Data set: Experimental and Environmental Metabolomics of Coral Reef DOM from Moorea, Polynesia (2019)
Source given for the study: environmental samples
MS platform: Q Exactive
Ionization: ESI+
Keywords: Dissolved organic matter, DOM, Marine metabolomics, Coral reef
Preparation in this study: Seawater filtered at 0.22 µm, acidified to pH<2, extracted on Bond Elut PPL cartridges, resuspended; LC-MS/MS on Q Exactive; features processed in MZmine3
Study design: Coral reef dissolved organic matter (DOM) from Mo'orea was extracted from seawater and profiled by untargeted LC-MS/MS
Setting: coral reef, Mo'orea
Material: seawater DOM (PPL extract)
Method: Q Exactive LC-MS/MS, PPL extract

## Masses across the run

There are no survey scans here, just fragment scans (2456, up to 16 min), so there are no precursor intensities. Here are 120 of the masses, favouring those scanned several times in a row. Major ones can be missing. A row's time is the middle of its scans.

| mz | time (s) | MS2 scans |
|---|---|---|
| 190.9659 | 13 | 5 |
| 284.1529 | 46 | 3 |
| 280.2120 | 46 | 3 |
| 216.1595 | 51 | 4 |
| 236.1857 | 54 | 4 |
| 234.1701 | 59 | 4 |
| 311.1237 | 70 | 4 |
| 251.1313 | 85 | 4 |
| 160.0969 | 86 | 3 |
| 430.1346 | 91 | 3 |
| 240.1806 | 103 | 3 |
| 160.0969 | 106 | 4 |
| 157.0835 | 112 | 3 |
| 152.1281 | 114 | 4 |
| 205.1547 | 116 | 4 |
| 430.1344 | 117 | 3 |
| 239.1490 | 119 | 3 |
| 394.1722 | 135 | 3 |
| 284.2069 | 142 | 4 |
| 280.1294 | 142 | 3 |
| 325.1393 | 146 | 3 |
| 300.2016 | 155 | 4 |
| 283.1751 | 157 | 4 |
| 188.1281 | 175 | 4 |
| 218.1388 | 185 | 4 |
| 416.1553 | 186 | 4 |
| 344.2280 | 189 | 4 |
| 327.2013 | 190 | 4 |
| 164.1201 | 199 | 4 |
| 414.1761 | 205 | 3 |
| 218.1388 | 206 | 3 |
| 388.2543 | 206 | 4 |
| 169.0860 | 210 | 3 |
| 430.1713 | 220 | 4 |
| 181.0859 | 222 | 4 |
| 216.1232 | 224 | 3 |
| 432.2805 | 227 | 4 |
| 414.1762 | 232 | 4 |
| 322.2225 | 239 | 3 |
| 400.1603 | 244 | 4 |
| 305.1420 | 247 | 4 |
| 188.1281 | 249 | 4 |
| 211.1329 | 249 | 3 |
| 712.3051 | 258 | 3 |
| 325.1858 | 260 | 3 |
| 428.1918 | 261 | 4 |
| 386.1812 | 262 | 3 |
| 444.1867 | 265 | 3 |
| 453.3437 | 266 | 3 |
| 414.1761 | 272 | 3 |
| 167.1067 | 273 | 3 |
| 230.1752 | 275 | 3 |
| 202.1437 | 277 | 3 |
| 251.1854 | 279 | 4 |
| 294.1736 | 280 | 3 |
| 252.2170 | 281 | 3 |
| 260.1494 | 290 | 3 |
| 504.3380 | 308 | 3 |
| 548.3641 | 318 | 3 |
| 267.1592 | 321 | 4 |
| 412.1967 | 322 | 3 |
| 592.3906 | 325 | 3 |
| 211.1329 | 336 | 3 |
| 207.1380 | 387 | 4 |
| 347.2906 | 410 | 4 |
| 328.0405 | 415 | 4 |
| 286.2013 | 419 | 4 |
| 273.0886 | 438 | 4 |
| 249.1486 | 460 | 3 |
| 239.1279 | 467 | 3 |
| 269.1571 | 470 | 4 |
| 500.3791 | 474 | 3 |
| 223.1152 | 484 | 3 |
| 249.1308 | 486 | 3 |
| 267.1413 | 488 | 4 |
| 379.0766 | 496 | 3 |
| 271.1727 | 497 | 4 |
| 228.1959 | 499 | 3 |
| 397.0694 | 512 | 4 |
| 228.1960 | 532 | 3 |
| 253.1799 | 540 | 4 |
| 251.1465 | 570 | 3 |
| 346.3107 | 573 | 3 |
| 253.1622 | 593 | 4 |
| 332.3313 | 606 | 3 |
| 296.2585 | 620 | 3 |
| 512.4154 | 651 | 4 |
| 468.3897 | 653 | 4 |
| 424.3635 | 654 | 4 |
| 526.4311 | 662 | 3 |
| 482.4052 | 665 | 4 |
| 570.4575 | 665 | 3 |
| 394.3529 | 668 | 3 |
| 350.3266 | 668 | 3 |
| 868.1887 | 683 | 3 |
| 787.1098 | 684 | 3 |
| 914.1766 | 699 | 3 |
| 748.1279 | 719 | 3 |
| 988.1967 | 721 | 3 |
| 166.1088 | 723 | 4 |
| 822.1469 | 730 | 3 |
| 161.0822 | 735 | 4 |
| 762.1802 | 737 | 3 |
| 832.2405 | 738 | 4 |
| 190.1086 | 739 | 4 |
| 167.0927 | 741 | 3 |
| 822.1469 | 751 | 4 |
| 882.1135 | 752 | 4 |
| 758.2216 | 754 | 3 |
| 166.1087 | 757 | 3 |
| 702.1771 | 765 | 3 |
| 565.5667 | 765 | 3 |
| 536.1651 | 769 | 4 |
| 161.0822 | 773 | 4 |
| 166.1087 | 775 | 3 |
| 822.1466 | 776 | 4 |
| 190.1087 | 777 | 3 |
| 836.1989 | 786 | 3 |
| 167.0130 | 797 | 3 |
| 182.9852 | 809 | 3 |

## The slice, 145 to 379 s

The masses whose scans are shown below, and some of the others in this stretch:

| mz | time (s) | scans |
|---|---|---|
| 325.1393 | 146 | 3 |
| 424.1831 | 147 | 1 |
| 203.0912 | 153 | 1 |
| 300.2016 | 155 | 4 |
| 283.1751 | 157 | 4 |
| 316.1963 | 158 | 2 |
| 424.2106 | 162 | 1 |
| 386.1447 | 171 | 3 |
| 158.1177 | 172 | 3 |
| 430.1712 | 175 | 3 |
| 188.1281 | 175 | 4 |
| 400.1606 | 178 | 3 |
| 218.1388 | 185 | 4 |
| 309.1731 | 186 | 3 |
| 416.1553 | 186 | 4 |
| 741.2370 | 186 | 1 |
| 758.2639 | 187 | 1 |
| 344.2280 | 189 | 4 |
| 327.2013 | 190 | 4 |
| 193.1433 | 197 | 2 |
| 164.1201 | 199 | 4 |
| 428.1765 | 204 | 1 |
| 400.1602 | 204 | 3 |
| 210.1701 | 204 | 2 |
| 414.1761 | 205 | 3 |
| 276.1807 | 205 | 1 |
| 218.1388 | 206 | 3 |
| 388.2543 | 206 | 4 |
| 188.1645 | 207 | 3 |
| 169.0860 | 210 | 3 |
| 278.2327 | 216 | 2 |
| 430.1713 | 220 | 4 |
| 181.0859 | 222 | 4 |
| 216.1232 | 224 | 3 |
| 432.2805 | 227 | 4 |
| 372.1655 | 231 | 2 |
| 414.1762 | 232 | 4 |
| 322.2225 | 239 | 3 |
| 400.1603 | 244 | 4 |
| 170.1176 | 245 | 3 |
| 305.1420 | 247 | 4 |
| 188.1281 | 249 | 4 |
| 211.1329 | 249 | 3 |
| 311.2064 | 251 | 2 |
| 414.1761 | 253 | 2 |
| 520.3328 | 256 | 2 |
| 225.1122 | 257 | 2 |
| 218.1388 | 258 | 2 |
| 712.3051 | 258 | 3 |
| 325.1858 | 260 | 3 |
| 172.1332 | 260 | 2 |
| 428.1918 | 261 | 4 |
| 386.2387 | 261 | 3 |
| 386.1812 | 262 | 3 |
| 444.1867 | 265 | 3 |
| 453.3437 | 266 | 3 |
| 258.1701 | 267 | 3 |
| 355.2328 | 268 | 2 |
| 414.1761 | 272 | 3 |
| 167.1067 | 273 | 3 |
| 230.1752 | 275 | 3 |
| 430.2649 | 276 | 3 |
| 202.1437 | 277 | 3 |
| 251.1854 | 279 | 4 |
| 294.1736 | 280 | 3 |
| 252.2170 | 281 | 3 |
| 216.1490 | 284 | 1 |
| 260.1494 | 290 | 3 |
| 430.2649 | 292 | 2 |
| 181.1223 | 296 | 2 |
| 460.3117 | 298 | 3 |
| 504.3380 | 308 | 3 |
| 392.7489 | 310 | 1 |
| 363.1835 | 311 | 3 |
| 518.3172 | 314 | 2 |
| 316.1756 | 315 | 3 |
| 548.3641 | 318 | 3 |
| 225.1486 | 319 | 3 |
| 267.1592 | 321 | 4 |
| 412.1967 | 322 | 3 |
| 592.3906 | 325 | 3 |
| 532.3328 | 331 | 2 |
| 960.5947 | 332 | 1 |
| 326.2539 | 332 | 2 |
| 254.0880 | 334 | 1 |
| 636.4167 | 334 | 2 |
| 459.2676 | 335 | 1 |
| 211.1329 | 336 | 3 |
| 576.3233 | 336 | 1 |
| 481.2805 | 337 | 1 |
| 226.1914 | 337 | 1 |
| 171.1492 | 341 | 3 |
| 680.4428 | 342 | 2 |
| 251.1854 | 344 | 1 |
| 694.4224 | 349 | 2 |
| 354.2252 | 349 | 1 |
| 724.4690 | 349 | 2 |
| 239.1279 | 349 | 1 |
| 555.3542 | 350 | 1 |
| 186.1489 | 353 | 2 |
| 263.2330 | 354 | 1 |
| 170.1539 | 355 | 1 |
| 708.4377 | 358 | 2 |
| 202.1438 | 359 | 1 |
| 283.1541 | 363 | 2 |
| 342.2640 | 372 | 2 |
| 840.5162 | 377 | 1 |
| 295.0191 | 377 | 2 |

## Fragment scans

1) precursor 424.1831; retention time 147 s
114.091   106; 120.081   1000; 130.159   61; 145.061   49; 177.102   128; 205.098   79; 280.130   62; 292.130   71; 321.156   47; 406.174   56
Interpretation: [M+H]+ of C18H25N5O7; a weak lead is NC(CO)C(=O)NCC(=O)NCC(=O)NC(Cc1ccccc1)C(=O)NCC(=O)O or something close to it.
Annotated peaks:
- 321.156 = C15H21N4O4+
- 292.130 = C14H18N3O4+
- 280.130 = C13H18N3O4+
- 205.098 = C11H13N2O2+
- 177.102 = C10H13N2O+
- 145.061 = C5H9N2O3+
- 130.159 = C8H20N+
- 120.081 = C8H10N+
- 114.091 = C6H12NO+

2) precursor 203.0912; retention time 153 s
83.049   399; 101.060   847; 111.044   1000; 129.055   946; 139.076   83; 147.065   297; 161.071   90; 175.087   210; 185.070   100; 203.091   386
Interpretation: Composition C9H15O5+; not identified further.
Annotated peaks:
- 203.091 = C9H15O5+ (precursor)
- 147.065 = C6H11O4+ loss of C3H4O
- 139.076 = C8H11O2+ loss of CH2O2 + H2O
- 129.055 = C6H9O3+ loss of C3H6O2
- 111.044 = C6H7O2+ loss of C3H8O3
- 101.060 = C5H9O2+
- 83.049 = C5H7O+

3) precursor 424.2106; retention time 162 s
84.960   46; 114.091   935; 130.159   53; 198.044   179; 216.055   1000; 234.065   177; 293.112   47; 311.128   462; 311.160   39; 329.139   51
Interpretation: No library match. No formula scored well. Fragments with one fitting formula: 130.159 C8H20N+, 114.091 C6H12NO+.

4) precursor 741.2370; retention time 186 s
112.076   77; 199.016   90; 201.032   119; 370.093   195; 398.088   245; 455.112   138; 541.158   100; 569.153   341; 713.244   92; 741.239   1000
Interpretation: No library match. No formula scored well. Precursor loses CO to 713.244. Fragments with one fitting formula: 112.076 C6H10NO+.

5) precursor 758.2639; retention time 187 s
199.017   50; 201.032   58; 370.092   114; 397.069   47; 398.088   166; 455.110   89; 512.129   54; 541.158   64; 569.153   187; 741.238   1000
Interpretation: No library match. Formula candidates: C38H43ClF2N3O9+, score 0.10; C37H43F2N3O10P+, score 0.08. Precursor loses NH3 to 741.238.

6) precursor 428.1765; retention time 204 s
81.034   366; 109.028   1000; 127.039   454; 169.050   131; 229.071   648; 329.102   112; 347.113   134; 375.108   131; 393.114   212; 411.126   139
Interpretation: Ion C16H30NO12+, likely [M+NH4]+ of C16H26O12; structure open.
Possible structures for C16H26O12 [M+NH4]+ (probability):
- CC(=O)OCC1OC(OCC(O)C(O)CO)C(OC(C)=O)C(OC(C)=O)C1O 9%
- CC(=O)OCC1OC(OCC(O)C(O)CO)C(O)C(OC(C)=O)C1OC(C)=O (in silico) 5%
- other 86%
Annotated peaks:
- 229.071 = C10H13O6+
- 169.050 = C8H9O4+
- 127.039 = C6H7O3+
- 109.028 = C6H5O2+
- 81.034 = C5H5O+

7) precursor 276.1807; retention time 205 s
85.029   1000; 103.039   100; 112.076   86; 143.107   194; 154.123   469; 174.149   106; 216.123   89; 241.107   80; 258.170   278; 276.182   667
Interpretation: Level 3: CAR 6:0;O | C13H25NO5 | [M+H]+. The places of the oxygens and of any double bond are not determined.
Annotated peaks:
- 276.182 = C13H26NO5+ (precursor)
- 258.170 = C13H24NO4+ loss of H2O
- 216.123 = C10H18NO4+ loss of C3H8O
- 174.149 = C9H20NO2+
- 154.123 = C9H16NO+
- 143.107 = C8H15O2+
- 112.076 = C6H10NO+
- 103.039 = C4H7O3+
- 85.029 = C4H5O2+

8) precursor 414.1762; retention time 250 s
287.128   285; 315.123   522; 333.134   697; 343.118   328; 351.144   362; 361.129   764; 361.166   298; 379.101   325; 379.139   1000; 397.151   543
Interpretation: Ion C19H28NO9+, likely [M+NH4]+ of C19H24O9; structure open.
Annotated peaks:
- 379.139 = C19H23O8+ loss of H2O + NH3
- 361.129 = C19H21O7+ loss of 2 H2O + NH3
- 351.144 = C18H23O7+ loss of CH5NO2
- 343.118 = C19H19O6+
- 333.134 = C18H21O6+
- 315.123 = C18H19O5+
- 287.128 = C17H19O4+

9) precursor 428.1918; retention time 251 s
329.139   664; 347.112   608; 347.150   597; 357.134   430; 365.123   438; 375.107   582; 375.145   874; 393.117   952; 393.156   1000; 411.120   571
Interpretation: Composition C20H30NO9+; not identified further.
Annotated peaks:
- 393.156 = C20H25O8+ loss of H2O + NH3
- 375.145 = C20H23O7+ loss of 2 H2O + NH3
- 365.123 = C18H21O8+
- 357.134 = C20H21O6+
- 347.150 = C19H23O6+
- 347.112 = C18H19O7+
- 329.139 = C19H21O5+

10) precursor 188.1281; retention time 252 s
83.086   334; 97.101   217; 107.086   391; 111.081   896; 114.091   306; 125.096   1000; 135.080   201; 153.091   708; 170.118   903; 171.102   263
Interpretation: Composition C9H18NO3+; not identified further.
Annotated peaks:
- 171.102 = C9H15O3+ loss of NH3
- 170.118 = C9H16NO2+ loss of H2O
- 153.091 = C9H13O2+ loss of H2O + NH3
- 135.080 = C9H11O+ loss of 2 H2O + NH3
- 125.096 = C8H13O+ loss of CH5NO2
- 114.091 = C6H12NO+ loss of C3H6O2
- 111.081 = C7H11O+ loss of C2H7NO2
- 107.086 = C8H11+
- 97.101 = C7H13+ loss of C2H5NO3
- 83.086 = C6H11+

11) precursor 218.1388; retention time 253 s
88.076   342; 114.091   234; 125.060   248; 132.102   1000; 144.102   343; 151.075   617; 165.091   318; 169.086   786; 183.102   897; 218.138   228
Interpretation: Composition C10H20NO4+; not identified further.
Annotated peaks:
- 218.138 = C10H20NO4+ (precursor)
- 183.102 = C10H15O3+ loss of H2O + NH3
- 169.086 = C9H13O3+
- 165.091 = C10H13O2+ loss of 2 H2O + NH3
- 151.075 = C9H11O2+
- 125.060 = C7H9O2+

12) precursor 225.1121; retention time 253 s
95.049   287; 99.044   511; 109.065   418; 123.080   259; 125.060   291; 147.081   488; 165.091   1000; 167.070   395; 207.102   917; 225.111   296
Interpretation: Composition C12H17O4+; not identified further.
Annotated peaks:
- 225.111 = C12H17O4+ (precursor)
- 207.102 = C12H15O3+ loss of H2O
- 167.070 = C9H11O3+ loss of C3H6O
- 165.091 = C10H13O2+ loss of C2H4O2
- 147.081 = C10H11O+ loss of C2H6O3
- 125.060 = C7H9O2+
- 123.080 = C8H11O+
- 109.065 = C7H9O+
- 99.044 = C5H7O2+
- 95.049 = C6H7O+

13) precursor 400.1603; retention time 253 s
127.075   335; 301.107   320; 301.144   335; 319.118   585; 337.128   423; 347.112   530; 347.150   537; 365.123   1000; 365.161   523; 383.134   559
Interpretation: Ion C18H26NO9+, likely [M+NH4]+ of C18H22O9; structure open.
Annotated peaks:
- 383.134 = C18H23O9+ loss of NH3
- 365.123 = C18H21O8+ loss of H2O + NH3
- 347.112 = C18H19O7+ loss of 2 H2O + NH3
- 337.128 = C17H21O7+ loss of CH5NO2
- 319.118 = C17H19O6+
- 301.107 = C17H17O5+
- 127.075 = C7H11O2+

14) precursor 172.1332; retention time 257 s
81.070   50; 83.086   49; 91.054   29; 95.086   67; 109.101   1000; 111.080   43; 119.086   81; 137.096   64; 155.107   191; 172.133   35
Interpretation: Ion C9H18NO2+, likely [M+NH4]+ of C9H14O2; structure open.
Annotated peaks:
- 172.133 = C9H18NO2+ (precursor)
- 155.107 = C9H15O2+ loss of NH3
- 137.096 = C9H13O+ loss of H2O + NH3
- 119.086 = C9H11+ loss of 2 H2O + NH3
- 111.080 = C7H11O+ loss of C2H7NO
- 109.101 = C8H13+ loss of CH5NO2
- 95.086 = C7H11+ loss of C2H7NO2
- 83.086 = C6H11+ loss of C3H7NO2
- 81.070 = C6H9+ loss of C3H9NO2

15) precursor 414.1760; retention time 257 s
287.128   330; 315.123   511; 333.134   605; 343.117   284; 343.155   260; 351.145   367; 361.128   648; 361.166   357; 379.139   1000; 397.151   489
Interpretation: Ion C19H28NO9+, likely [M+NH4]+ of C19H24O9; structure open.
Annotated peaks:
- 397.151 = C19H25O9+ loss of NH3
- 379.139 = C19H23O8+ loss of H2O + NH3
- 361.128 = C19H21O7+ loss of 2 H2O + NH3
- 351.145 = C18H23O7+ loss of CH5NO2
- 343.117 = C19H19O6+
- 333.134 = C18H21O6+
- 315.123 = C18H19O5+
- 287.128 = C17H19O4+

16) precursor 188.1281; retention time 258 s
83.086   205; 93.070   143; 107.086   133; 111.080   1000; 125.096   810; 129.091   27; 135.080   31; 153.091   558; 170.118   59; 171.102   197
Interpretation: Composition C9H18NO3+; not identified further. Likely class: Lactones.
Annotated peaks:
- 171.102 = C9H15O3+ loss of NH3
- 170.118 = C9H16NO2+ loss of H2O
- 153.091 = C9H13O2+ loss of H2O + NH3
- 125.096 = C8H13O+ loss of CH5NO2
- 111.080 = C7H11O+ loss of C2H7NO2
- 107.086 = C8H11+
- 93.070 = C7H9+
- 83.086 = C6H11+

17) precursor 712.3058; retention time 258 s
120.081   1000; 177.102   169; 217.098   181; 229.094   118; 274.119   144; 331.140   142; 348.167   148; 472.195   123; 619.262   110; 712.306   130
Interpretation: Ion C32H42N9O10+, likely [M+H]+ of C32H41N9O10; structure open.
Annotated peaks:
- 712.306 = C32H42N9O10+ (precursor)
- 619.262 = C30H35N8O7+ loss of C2H7NO3
- 472.195 = C21H26N7O6+
- 274.119 = C14H16N3O3+
- 217.098 = C12H13N2O2+
- 177.102 = C10H13N2O+
- 120.081 = C8H10N+

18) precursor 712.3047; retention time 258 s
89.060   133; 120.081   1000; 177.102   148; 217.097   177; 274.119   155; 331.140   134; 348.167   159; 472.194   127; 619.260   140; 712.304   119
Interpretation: Ion C32H42N9O10+, likely [M+H]+ of C32H41N9O10; structure open. Likely class: Polypeptides.
Annotated peaks:
- 712.304 = C32H42N9O10+ (precursor)
- 619.260 = C27H37N7O10+•
- 274.119 = C14H16N3O3+
- 217.097 = C12H13N2O2+
- 177.102 = C10H13N2O+
- 120.081 = C8H10N+
- 89.060 = C4H9O2+

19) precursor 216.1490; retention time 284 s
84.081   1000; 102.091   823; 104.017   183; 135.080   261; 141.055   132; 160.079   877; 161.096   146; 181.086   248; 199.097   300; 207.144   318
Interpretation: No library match. No formula scored well. Fragments with one fitting formula: 84.081 C5H10N+.

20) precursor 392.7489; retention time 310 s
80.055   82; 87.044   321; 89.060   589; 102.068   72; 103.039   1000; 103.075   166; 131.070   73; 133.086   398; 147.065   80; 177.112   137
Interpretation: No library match. No formula scored well. Fragments with one fitting formula: 147.065 C6H11O4+, 133.086 C6H13O3+, 131.070 C6H11O3+, 103.075 C5H11O2+, 103.039 C4H7O3+, 89.060 C4H9O2+, 87.044 C4H7O2+.

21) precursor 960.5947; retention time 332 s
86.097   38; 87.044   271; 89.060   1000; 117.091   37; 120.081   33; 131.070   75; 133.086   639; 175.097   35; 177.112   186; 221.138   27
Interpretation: Likely OCCOCCOCCOCCOCCOCCOCCOCCOCCOCCOCCOCCOCCOCCOCCOCCOCCOCCOCCOCCOCCO (C42H86O22, [M+NH4]+).
Possible structures for C42H86O22 [M+NH4]+ (probability):
- OCCOCCOCCOCCOCCOCCOCCOCCOCCOCCOCCOCCOCCOCCOCCOCCOCCOCCOCCOCCOCCO 77%
- other 23%
Annotated peaks:
- 177.112 = C8H17O4+ from *CCOCCOCCOCCO
- 133.086 = C6H13O3+ from *CCOCCOCCO
- 131.070 = C6H11O3+
- 89.060 = C4H9O2+ from *CCOCCO
- 87.044 = C4H7O2+

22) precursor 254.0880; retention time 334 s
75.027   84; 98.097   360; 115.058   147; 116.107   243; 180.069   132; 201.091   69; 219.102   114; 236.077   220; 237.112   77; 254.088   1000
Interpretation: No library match. No formula scored well. Precursor loses H2O to 236.077.

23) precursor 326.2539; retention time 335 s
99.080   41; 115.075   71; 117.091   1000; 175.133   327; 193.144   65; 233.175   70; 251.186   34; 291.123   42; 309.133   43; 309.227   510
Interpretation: [M+NH4]+ of C15H32O6; a weak lead is PPG (5), CC(O)COC(C)COC(C)COC(C)COC(C)CO or something close to it.
Possible structures for C15H32O6 [M+NH4]+ (probability):
- PPG (5), CC(O)COC(C)COC(C)COC(C)COC(C)CO 33%
- OCCCOCCCOCCCOCCCOCCCO 22%
- CC(O)COCC(C)OCC(C)OCC(C)OCC(C)O (in silico) 6%
- CC(O)COC(C)COCC(C)OCC(C)OCC(C)O 4%
- CC(O)COCC(C)OC(C)COCC(C)OC(C)CO 3%
- other 32%
Annotated peaks:
- 309.227 = C15H33O6+ loss of NH3
- 233.175 = C12H25O4+
- 193.144 = C9H21O4+
- 175.133 = C9H19O3+
- 117.091 = C6H13O2+
- 115.075 = C6H11O2+
- 99.080 = C6H11O+

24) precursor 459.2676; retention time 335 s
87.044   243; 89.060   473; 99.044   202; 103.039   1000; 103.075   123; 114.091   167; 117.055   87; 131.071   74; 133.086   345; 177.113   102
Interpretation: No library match. Formula candidates: C20H40N2NaO8+, score 0.21. Fragments with one fitting formula: 133.086 C6H13O3+, 131.071 C6H11O3+, 117.055 C5H9O3+, 114.091 C6H12NO+, 103.075 C5H11O2+, 103.039 C4H7O3+, 99.044 C5H7O2+, 89.060 C4H9O2+, 87.044 C4H7O2+.

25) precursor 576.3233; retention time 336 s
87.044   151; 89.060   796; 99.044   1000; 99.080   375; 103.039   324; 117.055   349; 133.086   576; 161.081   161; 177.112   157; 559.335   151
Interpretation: Ion C24H50NO14+, likely [M+NH4]+ of C24H46O14; structure open.
Annotated peaks:
- 177.112 = C8H17O4+
- 161.081 = C7H13O4+
- 133.086 = C6H13O3+
- 117.055 = C5H9O3+
- 103.039 = C4H7O3+
- 99.080 = C6H11O+
- 99.044 = C5H7O2+
- 89.060 = C4H9O2+
- 87.044 = C4H7O2+

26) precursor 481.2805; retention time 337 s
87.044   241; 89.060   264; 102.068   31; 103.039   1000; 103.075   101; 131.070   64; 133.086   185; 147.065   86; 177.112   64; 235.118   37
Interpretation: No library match. Formula candidates: C26H41O8+, score 0.54. Assuming C26H41O8+: fragments: 177.112 C8H17O4+, 147.065 C6H11O4+, 133.086 C6H13O3+, 131.070 C6H11O3+, 103.075 C5H11O2+, 103.039 C4H7O3+, 89.060 C4H9O2+, 87.044 C4H7O2+.

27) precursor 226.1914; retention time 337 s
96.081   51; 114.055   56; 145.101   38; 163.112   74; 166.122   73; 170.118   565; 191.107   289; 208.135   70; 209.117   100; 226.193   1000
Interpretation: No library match. No formula scored well. Fragments with one fitting formula: 96.081 C6H10N+.

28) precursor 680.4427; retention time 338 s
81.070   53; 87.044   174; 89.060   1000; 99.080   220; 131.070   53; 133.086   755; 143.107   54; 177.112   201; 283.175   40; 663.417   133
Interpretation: [M+NH4]+ of C30H62O15; a weak lead is OCCOCCOCCOCCOCCOCCOCCCCOCCOCCOCCOCCOCCOCCOCCO or something close to it.
Annotated peaks:
- 663.417 = C30H63O15+ loss of NH3
- 283.175 = C12H27O7+
- 177.112 = C8H17O4+
- 143.107 = C8H15O2+
- 133.086 = C6H13O3+
- 131.070 = C6H11O3+
- 99.080 = C6H11O+
- 89.060 = C4H9O2+
- 87.044 = C4H7O2+
- 81.070 = C6H9+

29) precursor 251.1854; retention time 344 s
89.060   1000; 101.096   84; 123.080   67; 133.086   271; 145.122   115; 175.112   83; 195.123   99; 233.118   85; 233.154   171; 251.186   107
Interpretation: [M+H]+ of C12H26O5; a weak lead is Tetraethyleneglycol monobutyl ether, CCCCOCCOCCOCCOCCO or something close to it. Likely class: Organooxygen compounds.
Possible structures for C12H26O5 [M+H]+ (probability):
- Tetraethyleneglycol monobutyl ether, CCCCOCCOCCOCCOCCO 41%
- other 59%
Annotated peaks:
- 251.186 = C12H27O5+ (precursor)
- 195.123 = C8H19O5+ loss of C4H8
- 145.122 = C8H17O2+
- 133.086 = C6H13O3+
- 123.080 = C8H11O+
- 101.096 = C6H13O+
- 89.060 = C4H9O2+

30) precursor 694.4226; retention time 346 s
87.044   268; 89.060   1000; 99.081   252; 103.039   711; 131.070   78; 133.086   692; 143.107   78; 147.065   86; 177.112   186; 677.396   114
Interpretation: Ion C30H64NO16+, likely [M+NH4]+ of C30H60O16; structure open.
Annotated peaks:
- 677.396 = C30H61O16+ loss of NH3
- 177.112 = C8H17O4+
- 147.065 = C6H11O4+
- 143.107 = C8H15O2+
- 133.086 = C6H13O3+
- 131.070 = C6H11O3+
- 103.039 = C4H7O3+
- 99.081 = C6H11O+
- 89.060 = C4H9O2+
- 87.044 = C4H7O2+

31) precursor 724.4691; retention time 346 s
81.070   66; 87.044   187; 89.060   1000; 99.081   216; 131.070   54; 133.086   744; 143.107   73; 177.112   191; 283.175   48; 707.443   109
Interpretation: Ion C32H70NO16+, likely [M+NH4]+ of C32H66O16; structure open.
Annotated peaks:
- 707.443 = C32H67O16+ loss of NH3
- 283.175 = C12H27O7+
- 177.112 = C8H17O4+
- 143.107 = C8H15O2+
- 133.086 = C6H13O3+
- 131.070 = C6H11O3+
- 99.081 = C6H11O+
- 89.060 = C4H9O2+
- 87.044 = C4H7O2+
- 81.070 = C6H9+

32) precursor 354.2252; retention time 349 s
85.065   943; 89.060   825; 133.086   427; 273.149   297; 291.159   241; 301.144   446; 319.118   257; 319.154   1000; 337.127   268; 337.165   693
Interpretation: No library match. No formula scored well. Fragments with one fitting formula: 133.086 C6H13O3+, 89.060 C4H9O2+, 85.065 C5H9O+.

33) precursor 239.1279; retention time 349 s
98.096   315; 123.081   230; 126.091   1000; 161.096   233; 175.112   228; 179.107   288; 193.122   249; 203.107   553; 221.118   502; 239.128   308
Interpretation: Composition C13H19O4+; not identified further.
Annotated peaks:
- 239.128 = C13H19O4+ (precursor)
- 221.118 = C13H17O3+ loss of H2O
- 203.107 = C13H15O2+ loss of 2 H2O
- 193.122 = C12H17O2+ loss of CH2O2
- 179.107 = C11H15O2+ loss of C2H4O2
- 175.112 = C12H15O+ loss of CH2O2 + H2O
- 161.096 = C11H13O+ loss of C2H6O3
- 123.081 = C8H11O+

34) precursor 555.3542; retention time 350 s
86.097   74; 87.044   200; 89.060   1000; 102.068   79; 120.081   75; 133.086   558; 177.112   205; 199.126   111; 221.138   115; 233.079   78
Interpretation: Tentative composition C30H51O9+. This spectrum alone may not be enough to confirm it.
Annotated peaks:
- 221.138 = C10H21O5+
- 177.112 = C8H17O4+
- 133.086 = C6H13O3+
- 89.060 = C4H9O2+
- 87.044 = C4H7O2+

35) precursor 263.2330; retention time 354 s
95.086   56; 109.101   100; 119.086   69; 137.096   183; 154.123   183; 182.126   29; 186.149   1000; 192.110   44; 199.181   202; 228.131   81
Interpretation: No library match. Formula candidates: C13H31N2O3+, score 0.18.

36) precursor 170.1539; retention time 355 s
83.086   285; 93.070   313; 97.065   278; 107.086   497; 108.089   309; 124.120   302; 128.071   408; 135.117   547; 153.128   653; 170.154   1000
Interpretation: Ion C10H20NO+, likely [M+H]+ of C10H19NO; structure open.
Annotated peaks:
- 170.154 = C10H20NO+ (precursor)
- 153.128 = C10H17O+ loss of NH3
- 135.117 = C10H15+ loss of H2O + NH3
- 107.086 = C8H11+
- 97.065 = C6H9O+ loss of C4H11N
- 93.070 = C7H9+
- 83.086 = C6H11+ loss of C4H9NO

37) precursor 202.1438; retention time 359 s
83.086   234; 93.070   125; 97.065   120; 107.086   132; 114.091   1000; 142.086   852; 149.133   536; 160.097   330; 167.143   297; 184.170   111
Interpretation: Ion C10H20NO3+, likely [M+H]+ of C10H19NO3; structure open.
Annotated peaks:
- 160.097 = C7H14NO3+ loss of C3H6
- 142.086 = C7H12NO2+ loss of C3H8O
- 114.091 = C6H12NO+ loss of C4H8O2
- 107.086 = C8H11+
- 97.065 = C6H9O+
- 93.070 = C7H9+
- 83.086 = C6H11+

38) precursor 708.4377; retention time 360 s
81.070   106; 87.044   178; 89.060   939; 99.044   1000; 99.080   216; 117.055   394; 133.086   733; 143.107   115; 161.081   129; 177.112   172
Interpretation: Ion C31H66NO16+, likely [M+NH4]+ of C31H62O16; structure open.
Annotated peaks:
- 177.112 = C8H17O4+
- 161.081 = C7H13O4+
- 143.107 = C8H15O2+
- 133.086 = C6H13O3+
- 117.055 = C5H9O3+
- 99.080 = C6H11O+
- 99.044 = C5H7O2+
- 89.060 = C4H9O2+
- 87.044 = C4H7O2+
- 81.070 = C6H9+

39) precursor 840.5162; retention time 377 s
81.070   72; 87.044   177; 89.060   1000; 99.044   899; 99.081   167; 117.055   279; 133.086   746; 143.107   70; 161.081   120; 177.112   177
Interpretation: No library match. No formula scored well. Fragments with one fitting formula: 161.081 C7H13O4+, 143.107 C8H15O2+, 133.086 C6H13O3+, 117.055 C5H9O3+, 99.081 C6H11O+, 99.044 C5H7O2+, 89.060 C4H9O2+, 87.044 C4H7O2+, 81.070 C6H9+.

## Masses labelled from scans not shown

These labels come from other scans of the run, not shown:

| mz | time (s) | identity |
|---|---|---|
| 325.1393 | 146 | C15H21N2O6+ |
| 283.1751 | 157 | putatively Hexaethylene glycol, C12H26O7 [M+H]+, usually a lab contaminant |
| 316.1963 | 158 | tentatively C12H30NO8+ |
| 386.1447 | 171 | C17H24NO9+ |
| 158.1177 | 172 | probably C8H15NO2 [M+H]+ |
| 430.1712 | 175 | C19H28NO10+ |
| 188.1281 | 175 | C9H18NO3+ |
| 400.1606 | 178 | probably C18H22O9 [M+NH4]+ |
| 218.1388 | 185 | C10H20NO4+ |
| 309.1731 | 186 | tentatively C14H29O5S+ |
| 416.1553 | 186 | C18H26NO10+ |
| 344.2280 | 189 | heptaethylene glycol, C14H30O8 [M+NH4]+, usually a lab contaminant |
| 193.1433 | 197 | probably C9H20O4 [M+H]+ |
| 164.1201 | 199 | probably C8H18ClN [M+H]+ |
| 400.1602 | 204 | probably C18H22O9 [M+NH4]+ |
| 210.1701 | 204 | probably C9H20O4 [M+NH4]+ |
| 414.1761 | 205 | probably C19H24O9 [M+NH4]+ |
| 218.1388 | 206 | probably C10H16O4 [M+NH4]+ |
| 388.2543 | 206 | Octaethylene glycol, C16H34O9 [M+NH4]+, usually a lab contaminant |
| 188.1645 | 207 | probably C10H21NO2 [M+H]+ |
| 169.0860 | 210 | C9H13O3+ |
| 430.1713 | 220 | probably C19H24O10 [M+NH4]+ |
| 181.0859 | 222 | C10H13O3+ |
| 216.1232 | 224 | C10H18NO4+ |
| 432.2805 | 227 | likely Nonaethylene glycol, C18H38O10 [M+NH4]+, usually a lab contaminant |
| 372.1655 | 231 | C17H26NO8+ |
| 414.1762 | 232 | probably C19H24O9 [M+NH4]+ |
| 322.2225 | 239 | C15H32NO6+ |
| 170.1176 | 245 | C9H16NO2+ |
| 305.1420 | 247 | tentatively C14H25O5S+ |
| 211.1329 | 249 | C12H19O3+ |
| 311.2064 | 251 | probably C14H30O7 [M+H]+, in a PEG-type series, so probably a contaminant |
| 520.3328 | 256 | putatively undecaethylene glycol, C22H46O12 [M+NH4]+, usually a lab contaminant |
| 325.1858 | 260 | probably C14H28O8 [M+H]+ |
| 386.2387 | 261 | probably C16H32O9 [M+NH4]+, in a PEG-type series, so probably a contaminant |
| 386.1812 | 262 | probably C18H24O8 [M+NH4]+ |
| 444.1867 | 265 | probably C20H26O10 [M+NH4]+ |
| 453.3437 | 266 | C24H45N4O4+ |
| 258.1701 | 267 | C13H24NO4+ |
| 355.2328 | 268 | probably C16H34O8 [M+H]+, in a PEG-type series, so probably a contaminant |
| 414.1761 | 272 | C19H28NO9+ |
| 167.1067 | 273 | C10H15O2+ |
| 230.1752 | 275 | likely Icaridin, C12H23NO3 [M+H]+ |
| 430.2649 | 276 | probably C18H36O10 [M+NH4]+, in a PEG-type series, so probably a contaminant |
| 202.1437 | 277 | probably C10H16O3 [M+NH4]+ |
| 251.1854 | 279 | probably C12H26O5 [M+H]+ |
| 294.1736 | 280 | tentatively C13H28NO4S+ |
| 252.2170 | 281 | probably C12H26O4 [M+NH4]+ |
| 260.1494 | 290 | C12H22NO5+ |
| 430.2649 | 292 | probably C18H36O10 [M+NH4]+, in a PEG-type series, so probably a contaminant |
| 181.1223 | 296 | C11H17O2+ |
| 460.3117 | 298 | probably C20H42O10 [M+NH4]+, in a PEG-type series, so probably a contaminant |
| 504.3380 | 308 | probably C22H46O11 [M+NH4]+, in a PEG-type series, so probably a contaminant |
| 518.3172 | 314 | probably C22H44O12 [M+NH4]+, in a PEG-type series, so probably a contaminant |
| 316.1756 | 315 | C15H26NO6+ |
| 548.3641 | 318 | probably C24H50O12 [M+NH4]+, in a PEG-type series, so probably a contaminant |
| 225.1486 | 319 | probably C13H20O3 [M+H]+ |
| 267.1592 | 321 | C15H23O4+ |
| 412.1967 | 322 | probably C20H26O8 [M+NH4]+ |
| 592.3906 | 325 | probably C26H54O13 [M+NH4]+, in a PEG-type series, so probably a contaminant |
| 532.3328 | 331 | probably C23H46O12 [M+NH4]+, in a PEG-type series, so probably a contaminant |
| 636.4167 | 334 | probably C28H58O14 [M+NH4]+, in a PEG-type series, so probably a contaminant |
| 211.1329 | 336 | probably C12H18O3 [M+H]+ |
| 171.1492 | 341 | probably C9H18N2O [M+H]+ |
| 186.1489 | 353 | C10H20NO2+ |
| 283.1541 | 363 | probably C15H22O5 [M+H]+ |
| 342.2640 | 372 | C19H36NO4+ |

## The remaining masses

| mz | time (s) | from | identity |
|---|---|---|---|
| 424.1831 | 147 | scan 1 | tentatively NC(CO)C(=O)NCC(=O)NCC(=O)NC(Cc1ccccc1)C(=O)NCC(=O)O or an isomer, C18H25N5O7 [M+H]+ |
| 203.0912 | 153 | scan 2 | C9H15O5+ |
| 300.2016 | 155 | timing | probably [M+NH4]+ of the molecule that gives 283.1751 (putatively Hexaethylene glycol), usually a lab contaminant |
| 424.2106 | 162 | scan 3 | no label |
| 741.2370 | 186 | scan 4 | no label |
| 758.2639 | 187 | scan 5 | no label |
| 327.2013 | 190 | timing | probably [M+H]+ of the molecule that gives 344.2280 (heptaethylene glycol), usually a lab contaminant |
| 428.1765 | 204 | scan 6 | probably C16H26O12 [M+NH4]+ |
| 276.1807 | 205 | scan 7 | CAR 6:0;O, C13H25NO5 [M+H]+ |
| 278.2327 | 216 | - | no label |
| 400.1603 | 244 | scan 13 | probably C18H22O9 [M+NH4]+ |
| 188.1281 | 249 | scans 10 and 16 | C9H18NO3+ |
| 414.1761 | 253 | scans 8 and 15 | probably C19H24O9 [M+NH4]+ |
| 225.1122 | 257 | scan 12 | C12H17O4+ |
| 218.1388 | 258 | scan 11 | C10H20NO4+ |
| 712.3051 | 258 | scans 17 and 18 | probably C32H41N9O10 [M+H]+ |
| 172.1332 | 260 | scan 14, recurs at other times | probably C9H14O2 [M+NH4]+ (perhaps background, or a peak's tail) |
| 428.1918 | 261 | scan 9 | C20H30NO9+ |
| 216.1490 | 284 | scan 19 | no label |
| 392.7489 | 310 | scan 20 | no label |
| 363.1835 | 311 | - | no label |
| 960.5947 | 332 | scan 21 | likely OCCOCCOCCOCCOCCOCCOCCOCCOCCOCCOCCOCCOCCOCCOCCOCCOCCOCCOCCOCCOCCO, C42H86O22 [M+NH4]+, usually a lab contaminant |
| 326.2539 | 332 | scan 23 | tentatively PPG (5) or an isomer, C15H32O6 [M+NH4]+, usually a lab contaminant |
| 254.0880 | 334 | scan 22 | no label |
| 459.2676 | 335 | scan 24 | no label |
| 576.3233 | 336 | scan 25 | probably C24H46O14 [M+NH4]+ |
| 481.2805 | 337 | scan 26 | no label |
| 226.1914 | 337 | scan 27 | no label |
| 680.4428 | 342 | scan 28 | tentatively OCCOCCOCCOCCOCCOCCOCCCCOCCOCCOCCOCCOCCOCCOCCO or an isomer, C30H62O15 [M+NH4]+, usually a lab contaminant |
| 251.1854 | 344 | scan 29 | tentatively Tetraethyleneglycol monobutyl ether or an isomer, C12H26O5 [M+H]+, usually a lab contaminant |
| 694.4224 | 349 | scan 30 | probably C30H60O16 [M+NH4]+, in a PEG-type series, so probably a contaminant |
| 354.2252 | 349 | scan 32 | no label |
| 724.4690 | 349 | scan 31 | probably C32H66O16 [M+NH4]+, in a PEG-type series, so probably a contaminant |
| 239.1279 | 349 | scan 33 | C13H19O4+ |
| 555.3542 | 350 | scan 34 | tentatively C30H51O9+ |
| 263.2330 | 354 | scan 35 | no label |
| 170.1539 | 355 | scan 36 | probably C10H19NO [M+H]+ |
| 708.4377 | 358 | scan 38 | probably C31H62O16 [M+NH4]+, in a PEG-type series, so probably a contaminant |
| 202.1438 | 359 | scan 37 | probably C10H19NO3 [M+H]+ |
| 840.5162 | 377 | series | probably an ethoxylated polymer, in a series 44.026 Da apart in neutral mass |
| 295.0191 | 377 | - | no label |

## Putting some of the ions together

- At 157 s, 2 masses probably come from one molecule, putatively Hexaethylene glycol (C12H26O7), usually a lab contaminant: 283.1751 [M+H]+ and 300.2016 [M+NH4]+.
- At 189 s, 2 masses probably come from one molecule, heptaethylene glycol (C14H30O8), usually a lab contaminant: 344.2280 [M+NH4]+ and 327.2013 [M+H]+.